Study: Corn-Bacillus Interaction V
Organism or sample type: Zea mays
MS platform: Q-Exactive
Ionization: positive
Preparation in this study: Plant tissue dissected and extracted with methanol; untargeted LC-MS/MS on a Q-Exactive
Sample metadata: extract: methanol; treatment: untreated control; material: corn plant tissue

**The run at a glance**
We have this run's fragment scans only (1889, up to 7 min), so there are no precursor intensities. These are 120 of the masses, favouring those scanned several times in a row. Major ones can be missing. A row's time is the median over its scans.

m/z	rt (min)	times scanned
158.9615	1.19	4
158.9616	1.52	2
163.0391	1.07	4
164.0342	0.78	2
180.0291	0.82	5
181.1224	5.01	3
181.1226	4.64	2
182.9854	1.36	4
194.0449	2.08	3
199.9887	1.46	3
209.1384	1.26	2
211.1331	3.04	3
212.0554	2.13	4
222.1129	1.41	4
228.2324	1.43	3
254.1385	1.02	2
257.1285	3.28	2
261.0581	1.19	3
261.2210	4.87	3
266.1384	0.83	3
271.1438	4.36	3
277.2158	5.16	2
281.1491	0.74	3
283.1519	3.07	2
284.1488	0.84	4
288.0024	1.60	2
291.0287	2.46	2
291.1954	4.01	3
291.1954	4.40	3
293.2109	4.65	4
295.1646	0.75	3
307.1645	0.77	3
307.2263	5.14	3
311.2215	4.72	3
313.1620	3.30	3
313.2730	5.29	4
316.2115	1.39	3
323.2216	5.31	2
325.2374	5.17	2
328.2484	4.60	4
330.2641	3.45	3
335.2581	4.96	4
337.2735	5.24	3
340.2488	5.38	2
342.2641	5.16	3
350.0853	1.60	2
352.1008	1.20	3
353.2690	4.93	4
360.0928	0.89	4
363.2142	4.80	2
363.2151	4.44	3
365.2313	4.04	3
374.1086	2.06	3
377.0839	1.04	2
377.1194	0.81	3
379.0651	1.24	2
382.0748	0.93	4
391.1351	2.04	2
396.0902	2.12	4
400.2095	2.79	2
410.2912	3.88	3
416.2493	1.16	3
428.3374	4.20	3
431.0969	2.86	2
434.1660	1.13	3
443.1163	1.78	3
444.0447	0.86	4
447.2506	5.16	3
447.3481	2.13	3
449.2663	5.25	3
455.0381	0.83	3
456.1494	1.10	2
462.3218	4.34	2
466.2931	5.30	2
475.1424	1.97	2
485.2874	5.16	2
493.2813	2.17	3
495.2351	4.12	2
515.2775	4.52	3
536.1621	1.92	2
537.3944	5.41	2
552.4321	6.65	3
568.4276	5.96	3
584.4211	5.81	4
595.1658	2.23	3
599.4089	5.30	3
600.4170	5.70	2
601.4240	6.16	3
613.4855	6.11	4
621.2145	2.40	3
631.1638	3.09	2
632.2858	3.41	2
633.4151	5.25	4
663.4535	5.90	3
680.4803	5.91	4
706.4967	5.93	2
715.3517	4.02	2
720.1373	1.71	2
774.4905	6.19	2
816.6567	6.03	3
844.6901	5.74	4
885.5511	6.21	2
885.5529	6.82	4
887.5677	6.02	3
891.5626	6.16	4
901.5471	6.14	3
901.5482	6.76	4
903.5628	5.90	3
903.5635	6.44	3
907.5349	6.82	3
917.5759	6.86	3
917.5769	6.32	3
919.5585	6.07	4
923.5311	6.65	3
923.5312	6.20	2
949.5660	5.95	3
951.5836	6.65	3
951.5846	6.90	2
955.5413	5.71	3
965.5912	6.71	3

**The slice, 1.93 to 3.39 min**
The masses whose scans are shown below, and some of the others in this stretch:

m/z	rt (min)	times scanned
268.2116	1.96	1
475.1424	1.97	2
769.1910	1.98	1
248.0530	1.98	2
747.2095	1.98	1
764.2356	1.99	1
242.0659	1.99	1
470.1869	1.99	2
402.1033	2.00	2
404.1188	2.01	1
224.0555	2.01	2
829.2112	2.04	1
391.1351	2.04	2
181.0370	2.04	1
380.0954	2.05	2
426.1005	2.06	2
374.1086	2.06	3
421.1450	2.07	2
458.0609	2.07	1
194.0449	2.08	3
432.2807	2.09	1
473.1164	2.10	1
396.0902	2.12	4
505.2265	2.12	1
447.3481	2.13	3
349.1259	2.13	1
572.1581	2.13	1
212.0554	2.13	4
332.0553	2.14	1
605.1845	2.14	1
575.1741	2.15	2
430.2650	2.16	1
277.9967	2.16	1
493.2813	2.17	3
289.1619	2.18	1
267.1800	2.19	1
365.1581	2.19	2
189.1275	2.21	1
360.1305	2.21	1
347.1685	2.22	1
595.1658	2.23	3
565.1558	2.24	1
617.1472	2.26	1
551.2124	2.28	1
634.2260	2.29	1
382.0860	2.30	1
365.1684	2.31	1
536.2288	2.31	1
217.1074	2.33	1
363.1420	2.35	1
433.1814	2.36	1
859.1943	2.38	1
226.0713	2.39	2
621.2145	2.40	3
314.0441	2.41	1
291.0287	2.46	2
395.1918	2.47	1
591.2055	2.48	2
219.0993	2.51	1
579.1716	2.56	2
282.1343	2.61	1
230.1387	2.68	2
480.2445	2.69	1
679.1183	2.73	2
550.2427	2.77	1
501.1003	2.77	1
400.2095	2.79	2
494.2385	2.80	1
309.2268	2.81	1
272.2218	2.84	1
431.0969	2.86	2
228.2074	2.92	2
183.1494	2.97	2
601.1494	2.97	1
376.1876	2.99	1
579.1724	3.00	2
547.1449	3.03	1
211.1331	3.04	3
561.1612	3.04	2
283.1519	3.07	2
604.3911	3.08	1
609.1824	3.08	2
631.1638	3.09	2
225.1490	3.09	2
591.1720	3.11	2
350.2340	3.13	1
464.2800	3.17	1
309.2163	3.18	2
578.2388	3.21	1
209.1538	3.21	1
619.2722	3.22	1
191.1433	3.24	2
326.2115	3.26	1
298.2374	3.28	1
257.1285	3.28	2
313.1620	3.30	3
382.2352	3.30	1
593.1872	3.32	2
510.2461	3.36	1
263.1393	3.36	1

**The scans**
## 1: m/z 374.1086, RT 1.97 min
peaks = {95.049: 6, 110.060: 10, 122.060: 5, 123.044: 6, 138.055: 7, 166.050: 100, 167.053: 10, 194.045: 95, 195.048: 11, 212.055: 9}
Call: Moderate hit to DIMBOA + O-Hex, COc1ccc2c(c1)OC(OC1OC(CO)C(O)C(O)C1O)C(=O)N2O; C15H19NO10 as [M+H]+. The formula is firmer than the structure. (Organic oxygen compounds / Organooxygen compounds).
Annotated peaks:
- 212.055 C9H10NO5+
- 194.045 C9H8NO4+
- 166.050 C8H8NO3+
- 138.055 C7H8NO2+
- 122.060 C7H8NO+
- 110.060 C6H8NO+
- 95.049 C6H7O+

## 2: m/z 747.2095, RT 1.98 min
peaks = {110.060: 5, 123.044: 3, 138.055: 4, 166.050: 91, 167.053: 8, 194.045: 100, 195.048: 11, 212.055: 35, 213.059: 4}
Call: Comes out with scan 1, and the two masses fit one molecule, C15H19NO10, as [M+H]+ there and [2M+H]+ here. The ion is then C30H39N2O20+.
Annotated peaks:
- 212.055 C9H10NO5+
- 194.045 C9H8NO4+
- 166.050 C8H8NO3+
- 138.055 C7H8NO2+
- 110.060 C6H8NO+

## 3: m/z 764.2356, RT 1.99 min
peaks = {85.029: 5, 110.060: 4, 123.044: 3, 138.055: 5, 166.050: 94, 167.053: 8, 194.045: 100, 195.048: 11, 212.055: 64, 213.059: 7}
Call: Appears at about the same time as scan 1, and together they fit one molecule, C15H19NO10, as [M+H]+ there and [2M+NH4]+ here. So this ion is probably C30H42N3O20+.
Annotated peaks:
- 212.055 C9H10NO5+
- 194.045 C9H8NO4+
- 166.050 C8H8NO3+
- 138.055 C7H8NO2+
- 85.029 C4H5O2+

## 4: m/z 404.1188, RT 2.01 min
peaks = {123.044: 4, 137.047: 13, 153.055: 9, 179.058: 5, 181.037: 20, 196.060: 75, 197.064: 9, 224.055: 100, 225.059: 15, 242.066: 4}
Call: [M+H]+ of C16H21NO11; a weak lead is COc1ccc2c(c1OC)OC(OC1OC(CO)C(O)C(O)C1O)C(=O)N2O or something close to it. (p = 0.58). Likely class: Organooxygen compounds.
Annotated peaks:
- 242.066 C10H12NO6+
- 224.055 C10H10NO5+
- 196.060 C9H10NO4+
- 181.037 C8H7NO4+•
- 153.055 C8H9O3+
- 137.047 C7H7NO2+•

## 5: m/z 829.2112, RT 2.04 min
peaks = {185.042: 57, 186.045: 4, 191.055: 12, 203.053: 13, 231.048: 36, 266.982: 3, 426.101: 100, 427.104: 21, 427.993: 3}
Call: Appears at about the same time as scan 4, and the two masses fit one molecule, C16H21NO11, as [M+H]+ there and [2M+Na]+ here. The ion is then C32H42N2NaO22+.
Annotated peaks:
- 426.101 C16H21NNaO11+
- 231.048 C7H12NaO7+
- 203.053 C6H12NaO6+
- 191.055 C7H11O6+
- 185.042 C6H10NaO5+

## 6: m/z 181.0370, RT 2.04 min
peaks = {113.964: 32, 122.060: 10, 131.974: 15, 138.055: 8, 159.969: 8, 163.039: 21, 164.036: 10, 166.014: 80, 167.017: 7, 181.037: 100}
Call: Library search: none. Formula: undetermined.

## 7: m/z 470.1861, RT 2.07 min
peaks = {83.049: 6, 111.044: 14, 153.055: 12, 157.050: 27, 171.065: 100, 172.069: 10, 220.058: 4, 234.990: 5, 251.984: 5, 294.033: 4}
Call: Likely formula C18H28O13 ([M+NH4]+, ion C18H32NO13+). (p = 0.88).
Annotated peaks:
- 171.065 C8H11O4+
- 157.050 C7H9O4+
- 153.055 C8H9O3+
- 111.044 C6H7O2+
- 83.049 C5H7O+

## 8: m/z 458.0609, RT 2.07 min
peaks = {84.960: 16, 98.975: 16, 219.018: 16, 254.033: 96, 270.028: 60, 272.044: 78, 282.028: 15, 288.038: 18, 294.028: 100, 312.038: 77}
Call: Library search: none. Formula: undetermined. Neutral losses: C6H8O6 to 282.028.

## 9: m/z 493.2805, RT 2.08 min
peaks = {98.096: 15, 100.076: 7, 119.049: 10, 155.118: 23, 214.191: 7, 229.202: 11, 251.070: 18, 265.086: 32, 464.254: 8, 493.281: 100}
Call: [M+H]+ of C28H36N4O4; a weak lead is O=C1C2c3cc(ccc3OC2c2ccc(O)cc2)C2CC(O)=NCCCN1CCCCNCCCN2 or something close to it. (p = 0.51).
Possible structures for C28H36N4O4 [M+H]+ (probability):
- O=C1C2c3cc(ccc3OC2c2ccc(O)cc2)C2CC(O)=NCCCN1CCCCNCCCN2: 35%
- O=C1CC2NCCCNCCCCN(CCCN1)C(=O)C=Cc1ccc(O)c(c1)Oc1ccc2cc1: 12%
- O=C1CC2NCCCNCCCCN(CCCN1)C(=O)C1c3c(cccc32)OC1c1ccc(O)cc1: 11%
- O=C1CC2NCCCCNCCCN(CCCN1)C(=O)C1c3cc2ccc3OC1c1ccc(O)cc1: 6%
- other: 36%
Annotated peaks:
- 493.281 C28H37N4O4+ (precursor)
- 464.254 C27H34N3O4+
- 265.086 C17H13O3+
- 251.070 C16H11O3+
- 229.202 C11H25N4O+
- 214.191 C11H24N3O+
- 155.118 C8H15N2O+
- 119.049 C8H7O+
- 100.076 C5H10NO+
- 98.096 C6H12N+

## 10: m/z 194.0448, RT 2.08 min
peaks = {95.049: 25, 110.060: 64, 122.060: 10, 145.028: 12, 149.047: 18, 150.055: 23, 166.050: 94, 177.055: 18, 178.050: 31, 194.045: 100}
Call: Ion formula C9H8NO4+; adduct and structure open. (p = 1.00).
Annotated peaks:
- 194.045 C9H8NO4+ (precursor)
- 166.050 C8H8NO3+
- 150.055 C8H8NO2+
- 149.047 C8H7NO2+•
- 122.060 C7H8NO+
- 110.060 C6H8NO+
- 95.049 C6H7O+

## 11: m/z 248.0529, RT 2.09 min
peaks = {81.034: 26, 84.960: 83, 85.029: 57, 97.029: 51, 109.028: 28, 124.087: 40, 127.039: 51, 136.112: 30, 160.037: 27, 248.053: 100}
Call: Likely formula C10H11NO5 ([M+Na]+, ion C10H11NNaO5+). A better scan would help confirm this. (p = 0.77).
Annotated peaks:
- 248.053 C10H11NNaO5+ (precursor)
- 160.037 C7H7NNaO2+
- 127.039 C6H7O3+
- 109.028 C6H5O2+
- 97.029 C5H5O2+
- 85.029 C4H5O2+
- 81.034 C5H5O+

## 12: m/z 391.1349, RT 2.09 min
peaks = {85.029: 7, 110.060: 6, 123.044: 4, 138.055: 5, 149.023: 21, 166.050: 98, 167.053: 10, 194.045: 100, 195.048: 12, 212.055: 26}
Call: Appears at about the same time as scan 1, and together they fit one molecule, C15H19NO10, as [M+H]+ there and [M+NH4]+ here. [M+NH4]+ of C15H19NO10: DIMBOA + O-Hex, COc1ccc2c(c1)OC(OC1OC(CO)C(O)C(O)C1O)C(=O)N2O, or an isomer much like it. (p = 0.90). Likely class: Organooxygen compounds.
Annotated peaks:
- 212.055 C9H10NO5+
- 194.045 C9H8NO4+
- 166.050 C8H8NO3+
- 149.023 C8H5O3+
- 138.055 C7H8NO2+
- 123.044 C7H7O2+
- 110.060 C6H8NO+
- 85.029 C4H5O2+

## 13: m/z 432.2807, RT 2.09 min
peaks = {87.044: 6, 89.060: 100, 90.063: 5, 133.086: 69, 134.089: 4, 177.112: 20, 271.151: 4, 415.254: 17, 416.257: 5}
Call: [M+NH4]+ of C18H38O10, probably Nonaethylene glycol, OCCOCCOCCOCCOCCOCCOCCOCCOCCO. (p = 0.87). Likely class: Organooxygen compounds.
Possible structures for C18H38O10 [M+NH4]+ (probability):
- Nonaethylene glycol, OCCOCCOCCOCCOCCOCCOCCOCCOCCO: 87%
- other: 13%
Annotated peaks:
- 415.254 C18H39O10+
- 177.112 C8H17O4+ from *CCOCCOCCOCCO
- 133.086 C6H13O3+ from *CCOCCOCCO
- 89.060 C4H9O2+ from *CCOCCO
- 87.044 C4H7O2+

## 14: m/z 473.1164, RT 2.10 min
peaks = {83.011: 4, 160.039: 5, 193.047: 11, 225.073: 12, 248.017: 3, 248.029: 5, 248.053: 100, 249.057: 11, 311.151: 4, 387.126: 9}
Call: Best ion formula, uncertain: C20H22N2NaO10+. (p = 0.57).
Annotated peaks:
- 248.053 C10H11NNaO5+
- 225.073 C9H14NaO5+
- 193.047 C8H10NaO4+
- 160.039 C9H6NO2+

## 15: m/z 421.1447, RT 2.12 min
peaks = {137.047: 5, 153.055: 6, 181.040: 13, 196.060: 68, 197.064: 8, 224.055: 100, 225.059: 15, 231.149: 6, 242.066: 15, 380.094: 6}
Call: Comes out with scan 4, and the two masses fit one molecule, C16H21NO11, as [M+H]+ there and [M+NH4]+ here. [M+NH4]+ of C16H21NO11; probably COc1ccc2c(c1OC)OC(OC1OC(CO)C(O)C(O)C1O)C(=O)N2O or a near isomer. (p = 0.71). Likely class: Organooxygen compounds.
Annotated peaks:
- 242.066 C10H12NO6+
- 231.149 C14H19N2O+
- 224.055 C10H10NO5+
- 196.060 C9H10NO4+
- 153.055 C8H9O3+

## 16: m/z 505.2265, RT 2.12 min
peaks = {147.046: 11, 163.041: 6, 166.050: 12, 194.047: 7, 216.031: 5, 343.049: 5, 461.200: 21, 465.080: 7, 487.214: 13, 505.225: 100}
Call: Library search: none. Ranked ion formulas (unconfirmed): C28H33N4O3S+ 0.13.

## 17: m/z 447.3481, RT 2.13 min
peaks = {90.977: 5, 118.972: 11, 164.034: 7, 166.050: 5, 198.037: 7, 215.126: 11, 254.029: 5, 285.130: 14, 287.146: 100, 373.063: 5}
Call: Best ion formula, uncertain: C28H47O4+. A better scan would help confirm this. Much of the strong signal is not assigned to this ion.

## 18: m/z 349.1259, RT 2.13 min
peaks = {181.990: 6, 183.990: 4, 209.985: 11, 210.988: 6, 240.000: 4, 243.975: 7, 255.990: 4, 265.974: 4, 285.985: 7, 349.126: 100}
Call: Best ion formula, uncertain: C16H22NaO7+. This ion alone may not settle the call.

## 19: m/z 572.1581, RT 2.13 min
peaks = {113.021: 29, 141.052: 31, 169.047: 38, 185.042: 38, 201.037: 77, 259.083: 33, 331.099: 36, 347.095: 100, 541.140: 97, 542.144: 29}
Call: Best ion formula, uncertain: C22H31NNaO15+. (p = 0.64).
Annotated peaks:
- 541.140 C21H28NNaO14+•
- 347.095 C12H20NaO10+
- 331.099 C12H20NaO9+
- 259.083 C14H13NO4+•
- 201.037 C6H10NaO6+
- 185.042 C6H10NaO5+
- 169.047 C6H10NaO4+
- 141.052 C5H10NaO3+
- 113.021 C3H6NaO3+

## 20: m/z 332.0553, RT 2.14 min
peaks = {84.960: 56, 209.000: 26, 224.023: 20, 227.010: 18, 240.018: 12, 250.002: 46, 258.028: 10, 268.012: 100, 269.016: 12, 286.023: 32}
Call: Likely metal adduct ion. (p = 0.58)

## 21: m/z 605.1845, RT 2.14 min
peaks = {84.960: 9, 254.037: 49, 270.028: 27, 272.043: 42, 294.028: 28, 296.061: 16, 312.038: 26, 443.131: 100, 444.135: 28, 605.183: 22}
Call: Likely formula C27H34O14 ([M+Na]+, ion C27H34NaO14+). (p = 0.81).
Annotated peaks:
- 605.183 C27H34NaO14+ (precursor)
- 443.131 C21H24NaO9+

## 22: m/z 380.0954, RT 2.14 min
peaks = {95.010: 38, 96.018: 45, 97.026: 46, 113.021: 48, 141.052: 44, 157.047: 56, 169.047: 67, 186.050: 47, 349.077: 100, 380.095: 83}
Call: Likely formula C15H19NO9 ([M+Na]+, ion C15H19NNaO9+). (p = 0.81).
Possible structures for C15H19NO9 [M+Na]+ (probability):
- CON1C(=O)C(OC2OC(CO)C(O)C(O)C2O)Oc2ccccc21: 45%
- other: 55%
Annotated peaks:
- 380.095 C15H19NNaO9+ (precursor)
- 349.077 C14H16NNaO8+•
- 169.047 C6H10NaO4+
- 157.047 C5H10NaO4+
- 141.052 C5H10NaO3+
- 113.021 C3H6NaO3+
- 97.026 C3H6NaO2+
- 95.010 C3H4NaO2+

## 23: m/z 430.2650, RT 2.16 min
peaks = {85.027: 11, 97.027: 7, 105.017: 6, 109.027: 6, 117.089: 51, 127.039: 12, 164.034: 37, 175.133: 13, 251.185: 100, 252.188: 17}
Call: Ion formula C18H40NO10+; adduct and structure open. (p = 0.97). Likely class: Organooxygen compounds. A better scan would help confirm this.
Annotated peaks:
- 251.185 C12H27O5+
- 175.133 C9H19O3+
- 164.034 C8H6NO3+
- 127.039 C6H7O3+

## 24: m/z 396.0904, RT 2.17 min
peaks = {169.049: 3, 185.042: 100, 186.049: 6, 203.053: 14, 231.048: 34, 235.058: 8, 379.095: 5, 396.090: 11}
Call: Comes out with scan 12, and together they fit one molecule, C15H19NO10, as [M+NH4]+ there and [M+Na]+ here. [M+Na]+ of C15H19NO10; probably DIMBOA + O-Hex, COc1ccc2c(c1)OC(OC1OC(CO)C(O)C(O)C1O)C(=O)N2O or a near isomer. (p = 0.84).
Annotated peaks:
- 396.090 C15H19NNaO10+ (precursor)
- 235.058 C10H12NaO5+
- 231.048 C7H12NaO7+
- 203.053 C6H12NaO6+
- 185.042 C6H10NaO5+

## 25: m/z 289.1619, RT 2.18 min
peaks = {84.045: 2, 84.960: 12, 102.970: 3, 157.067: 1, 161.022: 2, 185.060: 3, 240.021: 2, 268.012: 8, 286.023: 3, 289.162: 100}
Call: Ion formula C12H26NaO6+; adduct and structure open. This ion alone may not settle the call.

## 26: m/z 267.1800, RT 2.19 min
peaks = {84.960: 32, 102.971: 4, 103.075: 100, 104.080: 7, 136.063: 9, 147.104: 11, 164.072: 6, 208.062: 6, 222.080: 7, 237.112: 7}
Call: Tentatively 2,5,8,11,14,17-Hexaoxaoctadecane, COCCOCCOCCOCCOCCOC (C12H26O6, [M+H]+). (p = 0.59). Likely class: Organooxygen compounds.
Possible structures for C12H26O6 [M+H]+ (probability):
- 2,5,8,11,14,17-Hexaoxaoctadecane, COCCOCCOCCOCCOCCOC: 59%
- other: 41%
Annotated peaks:
- 103.075 C5H11O2+

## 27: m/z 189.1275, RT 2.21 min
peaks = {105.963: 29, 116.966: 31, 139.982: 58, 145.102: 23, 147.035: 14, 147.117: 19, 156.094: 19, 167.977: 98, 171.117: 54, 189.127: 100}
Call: Best ion formula, uncertain: C13H17O+. Much of the strong signal is not assigned to this ion.

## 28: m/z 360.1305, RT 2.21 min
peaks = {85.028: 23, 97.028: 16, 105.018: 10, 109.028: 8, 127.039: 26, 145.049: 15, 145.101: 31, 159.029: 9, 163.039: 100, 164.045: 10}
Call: Likely formula C15H18O9 ([M+NH4]+, ion C15H22NO9+). (p = 0.91).
Possible structures for C15H18O9 [M+NH4]+ (probability):
- Glucocaffeic acid, O=C(O)C=Cc1ccc(OC2OC(CO)C(O)C(O)C2O)c(O)c1: 9%
- Caffeic acid hexoside, O=C(C=Cc1ccc(O)c(O)c1)OC1OC(CO)C(O)C(O)C1O: 8%
- other: 83%
Annotated peaks:
- 163.039 C9H7O3+
- 159.029 C6H7O5+
- 145.101 C11H13+
- 145.049 C6H9O4+
- 127.039 C6H7O3+
- 109.028 C6H5O2+
- 105.018 C3H5O4+
- 97.028 C5H5O2+
- 85.028 C4H5O2+

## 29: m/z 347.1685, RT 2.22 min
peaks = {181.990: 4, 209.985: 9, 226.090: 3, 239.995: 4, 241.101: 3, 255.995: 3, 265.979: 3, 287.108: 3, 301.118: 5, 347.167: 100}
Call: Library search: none. Formula: undetermined.

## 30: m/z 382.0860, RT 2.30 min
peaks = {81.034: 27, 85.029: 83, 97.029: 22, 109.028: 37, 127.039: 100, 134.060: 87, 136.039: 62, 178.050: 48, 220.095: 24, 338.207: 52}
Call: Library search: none. Formula: undetermined. Small ions: 85.029 C4H5O2+, 81.034 C5H5O+.

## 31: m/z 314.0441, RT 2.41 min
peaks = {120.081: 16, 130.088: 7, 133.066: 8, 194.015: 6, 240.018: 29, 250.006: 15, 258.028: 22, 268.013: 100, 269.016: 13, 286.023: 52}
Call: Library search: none. Ranked ion formulas (unconfirmed): C12H13NO7P+ 0.10. Small ions: 120.081 C8H10N+. Commonly read as 120.081 (phenylalanine immonium), though other structures fit.

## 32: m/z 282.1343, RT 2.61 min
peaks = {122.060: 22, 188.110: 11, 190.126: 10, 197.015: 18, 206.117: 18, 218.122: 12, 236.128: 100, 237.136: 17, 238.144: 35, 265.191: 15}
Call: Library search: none. Ranked ion formulas (unconfirmed): C14H20NO5+ 0.91. The first would be C14H19NO5 as [M+H]+. If C14H20NO5+: assigned product ions: 238.144 C13H20NO3+, 236.128 C13H18NO3+, 206.117 C12H16NO2+, 122.060 C7H8NO+. Neutral losses: CO2 to 238.144, CH2O2 to 236.128.

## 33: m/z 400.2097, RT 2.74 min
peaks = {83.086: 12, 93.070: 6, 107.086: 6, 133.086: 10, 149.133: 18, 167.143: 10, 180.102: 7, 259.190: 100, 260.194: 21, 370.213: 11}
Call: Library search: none. Formula: undetermined. Neutral losses: C2H8NO4P to 259.190. Small ions: 149.133 C11H17+, 133.086 C6H13O3+, 107.086 C8H11+, 93.070 C7H9+, 83.086 C6H11+.

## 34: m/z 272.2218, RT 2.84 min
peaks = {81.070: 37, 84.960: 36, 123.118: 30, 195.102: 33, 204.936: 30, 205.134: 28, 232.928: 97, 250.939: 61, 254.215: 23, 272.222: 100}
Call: Ion formula C15H30NO3+; adduct and structure open. Much of the strong signal is not assigned to this ion.

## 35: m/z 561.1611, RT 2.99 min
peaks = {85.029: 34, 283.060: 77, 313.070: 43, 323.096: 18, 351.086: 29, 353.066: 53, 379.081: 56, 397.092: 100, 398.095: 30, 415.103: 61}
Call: [M+H]+ of C27H28O13: cassiaoccidentalin A, CC1OC(c2c(O)cc3oc(-c4ccc(O)cc4)cc(=O)c3c2O)C(OC2OC(C)C(O)C(O)C2O)C(=O)C1O, or an isomer much like it. (p = 0.92). Likely class: Flavonoids.
Possible structures for C27H28O13 [M+H]+ (probability):
- cassiaoccidentalin A, CC1OC(c2c(O)cc3oc(-c4ccc(O)cc4)cc(=O)c3c2O)C(OC2OC(C)C(O)C(O)C2O)C(=O)C1O: 17%
- CC1OC(c2c(O)cc(O)c3c(=O)cc(-c4ccc(O)cc4)oc23)C(OC2OC(C)C(O)C(O)C2O)C(=O)C1O: 4%
- other: 79%
Annotated peaks:
- 415.103 C21H19O9+
- 397.092 C21H17O8+
- 379.081 C21H15O7+
- 353.066 C19H13O7+
- 351.086 C20H15O6+
- 323.096 C12H19O10+
- 313.070 C17H13O6+
- 283.060 C16H11O5+
- 85.029 C4H5O2+

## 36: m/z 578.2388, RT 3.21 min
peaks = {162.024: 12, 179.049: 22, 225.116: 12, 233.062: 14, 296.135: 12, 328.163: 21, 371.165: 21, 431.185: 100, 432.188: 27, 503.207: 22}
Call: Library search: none. Formula: undetermined. Neutral losses: C2H5NO2 to 503.207.

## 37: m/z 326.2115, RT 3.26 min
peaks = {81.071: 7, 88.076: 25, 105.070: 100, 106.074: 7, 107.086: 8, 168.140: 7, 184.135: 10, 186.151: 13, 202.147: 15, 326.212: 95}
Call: Likely formula C21H27NO2 ([M+H]+, ion C21H28NO2+). (p = 0.74).
Annotated peaks:
- 326.212 C21H28NO2+ (precursor)
- 107.086 C8H11+
- 105.070 C8H9+
- 88.076 C4H10NO+
- 81.071 C6H9+

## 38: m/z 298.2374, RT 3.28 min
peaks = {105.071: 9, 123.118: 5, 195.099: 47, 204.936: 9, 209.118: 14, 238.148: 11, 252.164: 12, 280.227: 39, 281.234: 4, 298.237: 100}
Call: Ion formula C17H32NO3+; adduct and structure open. A better scan would help confirm this.

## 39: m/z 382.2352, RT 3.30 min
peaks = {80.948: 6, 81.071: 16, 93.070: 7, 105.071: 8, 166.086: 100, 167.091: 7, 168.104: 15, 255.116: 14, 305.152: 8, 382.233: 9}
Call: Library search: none. Formula: undetermined. Small ions: 105.071 C8H9+, 93.070 C7H9+, 81.071 C6H9+.

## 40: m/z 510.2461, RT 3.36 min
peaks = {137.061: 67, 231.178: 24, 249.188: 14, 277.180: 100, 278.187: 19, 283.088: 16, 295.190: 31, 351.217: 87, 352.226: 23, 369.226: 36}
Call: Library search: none. Formula: undetermined. Neutral losses: C2H8NO4P to 369.226.

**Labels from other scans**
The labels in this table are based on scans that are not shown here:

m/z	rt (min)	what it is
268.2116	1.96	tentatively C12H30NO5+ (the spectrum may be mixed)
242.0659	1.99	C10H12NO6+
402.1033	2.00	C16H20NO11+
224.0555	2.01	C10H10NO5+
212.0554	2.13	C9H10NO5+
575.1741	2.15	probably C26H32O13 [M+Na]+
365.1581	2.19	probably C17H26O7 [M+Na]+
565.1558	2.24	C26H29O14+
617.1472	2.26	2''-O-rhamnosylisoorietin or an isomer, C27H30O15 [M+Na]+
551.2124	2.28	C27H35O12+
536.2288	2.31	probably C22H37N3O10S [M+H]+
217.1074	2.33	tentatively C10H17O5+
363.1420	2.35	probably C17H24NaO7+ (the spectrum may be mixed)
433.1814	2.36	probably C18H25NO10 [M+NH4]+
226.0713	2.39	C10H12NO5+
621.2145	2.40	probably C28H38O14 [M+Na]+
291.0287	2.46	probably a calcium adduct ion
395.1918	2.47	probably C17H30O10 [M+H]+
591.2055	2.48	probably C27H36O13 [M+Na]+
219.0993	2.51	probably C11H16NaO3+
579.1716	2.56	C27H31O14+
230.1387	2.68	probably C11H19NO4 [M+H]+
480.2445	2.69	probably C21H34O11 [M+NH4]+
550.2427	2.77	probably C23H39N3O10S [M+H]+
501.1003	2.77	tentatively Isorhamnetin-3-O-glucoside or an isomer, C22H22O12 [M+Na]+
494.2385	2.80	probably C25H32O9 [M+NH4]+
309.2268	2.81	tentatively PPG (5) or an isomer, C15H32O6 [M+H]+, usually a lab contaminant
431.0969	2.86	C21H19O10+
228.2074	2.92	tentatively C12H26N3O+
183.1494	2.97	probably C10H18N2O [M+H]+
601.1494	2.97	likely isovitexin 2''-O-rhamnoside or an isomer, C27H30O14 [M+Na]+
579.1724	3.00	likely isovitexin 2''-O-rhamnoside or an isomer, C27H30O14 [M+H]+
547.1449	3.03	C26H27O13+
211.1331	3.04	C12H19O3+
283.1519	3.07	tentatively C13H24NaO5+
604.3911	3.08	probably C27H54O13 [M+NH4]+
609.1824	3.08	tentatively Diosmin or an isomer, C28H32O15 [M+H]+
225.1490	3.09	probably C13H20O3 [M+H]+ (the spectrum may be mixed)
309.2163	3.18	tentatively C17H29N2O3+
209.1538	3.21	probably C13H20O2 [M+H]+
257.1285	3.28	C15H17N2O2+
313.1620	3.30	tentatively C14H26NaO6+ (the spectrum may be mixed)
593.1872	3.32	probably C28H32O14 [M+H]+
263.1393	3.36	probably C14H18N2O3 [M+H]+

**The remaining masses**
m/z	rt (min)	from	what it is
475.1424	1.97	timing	probably [M+Na]+ of the molecule that gives 470.1869 (C18H28O13)
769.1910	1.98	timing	probably [2M+Na]+ of the molecule that gives 391.1351 (DIMBOA + O-Hex or an isomer)
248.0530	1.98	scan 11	probably C10H11NO5 [M+Na]+
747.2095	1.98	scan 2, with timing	probably [2M+H]+ of the molecule that gives 391.1351 (DIMBOA + O-Hex or an isomer)
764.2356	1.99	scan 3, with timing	probably [2M+NH4]+ of the molecule that gives 391.1351 (DIMBOA + O-Hex or an isomer)
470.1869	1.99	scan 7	probably C18H28O13 [M+NH4]+
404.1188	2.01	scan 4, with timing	probably [M+H]+ of the molecule that gives 421.1450 (C16H21NO11)
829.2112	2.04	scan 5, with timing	probably [2M+Na]+ of the molecule that gives 421.1450 (C16H21NO11)
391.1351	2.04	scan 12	DIMBOA + O-Hex or an isomer, C15H19NO10 [M+NH4]+
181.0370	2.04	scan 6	no label
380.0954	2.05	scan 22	probably C15H19NO9 [M+Na]+
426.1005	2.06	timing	probably [M+Na]+ of the molecule that gives 421.1450 (C16H21NO11)
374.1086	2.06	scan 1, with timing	probably [M+H]+ of the molecule that gives 391.1351 (DIMBOA + O-Hex or an isomer)
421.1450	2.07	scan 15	likely COc1ccc2c(c1OC)OC(OC1OC(CO)C(O)C(O)C1O)C(=O)N2O or an isomer, C16H21NO11 [M+NH4]+
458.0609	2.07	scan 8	no label
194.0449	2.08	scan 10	C9H8NO4+
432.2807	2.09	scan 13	likely Nonaethylene glycol, C18H38O10 [M+NH4]+, usually a lab contaminant
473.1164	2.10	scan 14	tentatively C20H22N2NaO10+
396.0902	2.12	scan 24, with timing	probably [M+Na]+ of the molecule that gives 391.1351 (DIMBOA + O-Hex or an isomer)
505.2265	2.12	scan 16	no label
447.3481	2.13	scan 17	tentatively C28H47O4+ (the spectrum may be mixed)
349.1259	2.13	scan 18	tentatively C16H22NaO7+
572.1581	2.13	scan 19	tentatively C22H31NNaO15+
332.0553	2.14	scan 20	probably a metal adduct ion
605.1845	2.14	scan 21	probably C27H34O14 [M+Na]+
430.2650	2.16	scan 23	probably C18H40NO10+
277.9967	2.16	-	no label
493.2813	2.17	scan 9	tentatively O=C1C2c3cc(ccc3OC2c2ccc(O)cc2)C2CC(O)=NCCCN1CCCCNCCCN2 or an isomer, C28H36N4O4 [M+H]+
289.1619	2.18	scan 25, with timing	probably [M+Na]+ of the molecule that gives 267.1800 (tentatively 2,5,8,11,14,17-Hexaoxaoctadecane), usually a lab contaminant
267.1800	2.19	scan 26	tentatively 2,5,8,11,14,17-Hexaoxaoctadecane, C12H26O6 [M+H]+, usually a lab contaminant
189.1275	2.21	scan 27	tentatively C13H17O+ (the spectrum may be mixed)
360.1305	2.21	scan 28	probably C15H18O9 [M+NH4]+
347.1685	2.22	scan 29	no label
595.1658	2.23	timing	probably [M+H]+ of the molecule that gives 617.1472 (2''-O-rhamnosylisoorietin or an isomer)
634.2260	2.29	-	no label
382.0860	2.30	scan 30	no label
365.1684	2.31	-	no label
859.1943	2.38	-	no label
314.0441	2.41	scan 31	no label
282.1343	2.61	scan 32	no label
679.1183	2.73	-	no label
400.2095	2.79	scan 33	no label
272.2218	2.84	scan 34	probably C15H30NO3+ (the spectrum may be mixed)
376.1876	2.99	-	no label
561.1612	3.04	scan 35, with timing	cassiaoccidentalin A or an isomer, C27H28O13 [M+H]+, though it may just be [M+H-H2O]+ of the molecule that gives 579.1724 (likely isovitexin 2''-O-rhamnoside or an isomer)
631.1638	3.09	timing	probably [M+Na]+ of the molecule that gives 609.1824 (tentatively Diosmin or an isomer)
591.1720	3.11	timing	probably [M+H-H2O]+ of the molecule that gives 609.1824 (tentatively Diosmin or an isomer)
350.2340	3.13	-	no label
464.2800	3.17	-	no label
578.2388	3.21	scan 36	no label
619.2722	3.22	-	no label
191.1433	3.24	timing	probably [M+H-H2O]+ of the molecule that gives 209.1538 (C13H20O2)
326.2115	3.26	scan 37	probably C21H27NO2 [M+H]+
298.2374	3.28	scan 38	probably C17H32NO3+
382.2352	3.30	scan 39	no label
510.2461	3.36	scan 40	no label

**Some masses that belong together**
- At 1.99 min, 2 masses probably come from one molecule, C18H28O13: 470.1869 [M+NH4]+ and 475.1424 [M+Na]+.
- At 2.04 min, 6 masses probably come from one molecule, DIMBOA + O-Hex or an isomer (C15H19NO10): 391.1351 [M+NH4]+, 374.1086 [M+H]+, 396.0902 [M+Na]+, 747.2095 [2M+H]+, 769.1910 [2M+Na]+ and 764.2356 [2M+NH4]+.
- At 2.07 min, 4 masses probably come from one molecule, likely COc1ccc2c(c1OC)OC(OC1OC(CO)C(O)C(O)C1O)C(=O)N2O or an isomer (C16H21NO11): 421.1450 [M+NH4]+, 404.1188 [M+H]+, 426.1005 [M+Na]+ and 829.2112 [2M+Na]+.
- At 2.19 min, 2 masses probably come from one molecule, tentatively 2,5,8,11,14,17-Hexaoxaoctadecane (C12H26O6), usually a lab contaminant: 267.1800 [M+H]+ and 289.1619 [M+Na]+.
- At 2.26 min, 2 masses probably come from one molecule, 2''-O-rhamnosylisoorietin or an isomer (C27H30O15): 617.1472 [M+Na]+ and 595.1658 [M+H]+.
- At 3.08 min, 3 masses probably come from one molecule, tentatively Diosmin or an isomer (C28H32O15): 609.1824 [M+H]+, 631.1638 [M+Na]+ and 591.1720 [M+H-H2O]+.
- At 3.21 min, 2 masses probably come from one molecule, C13H20O2: 209.1538 [M+H]+ and 191.1433 [M+H-H2O]+.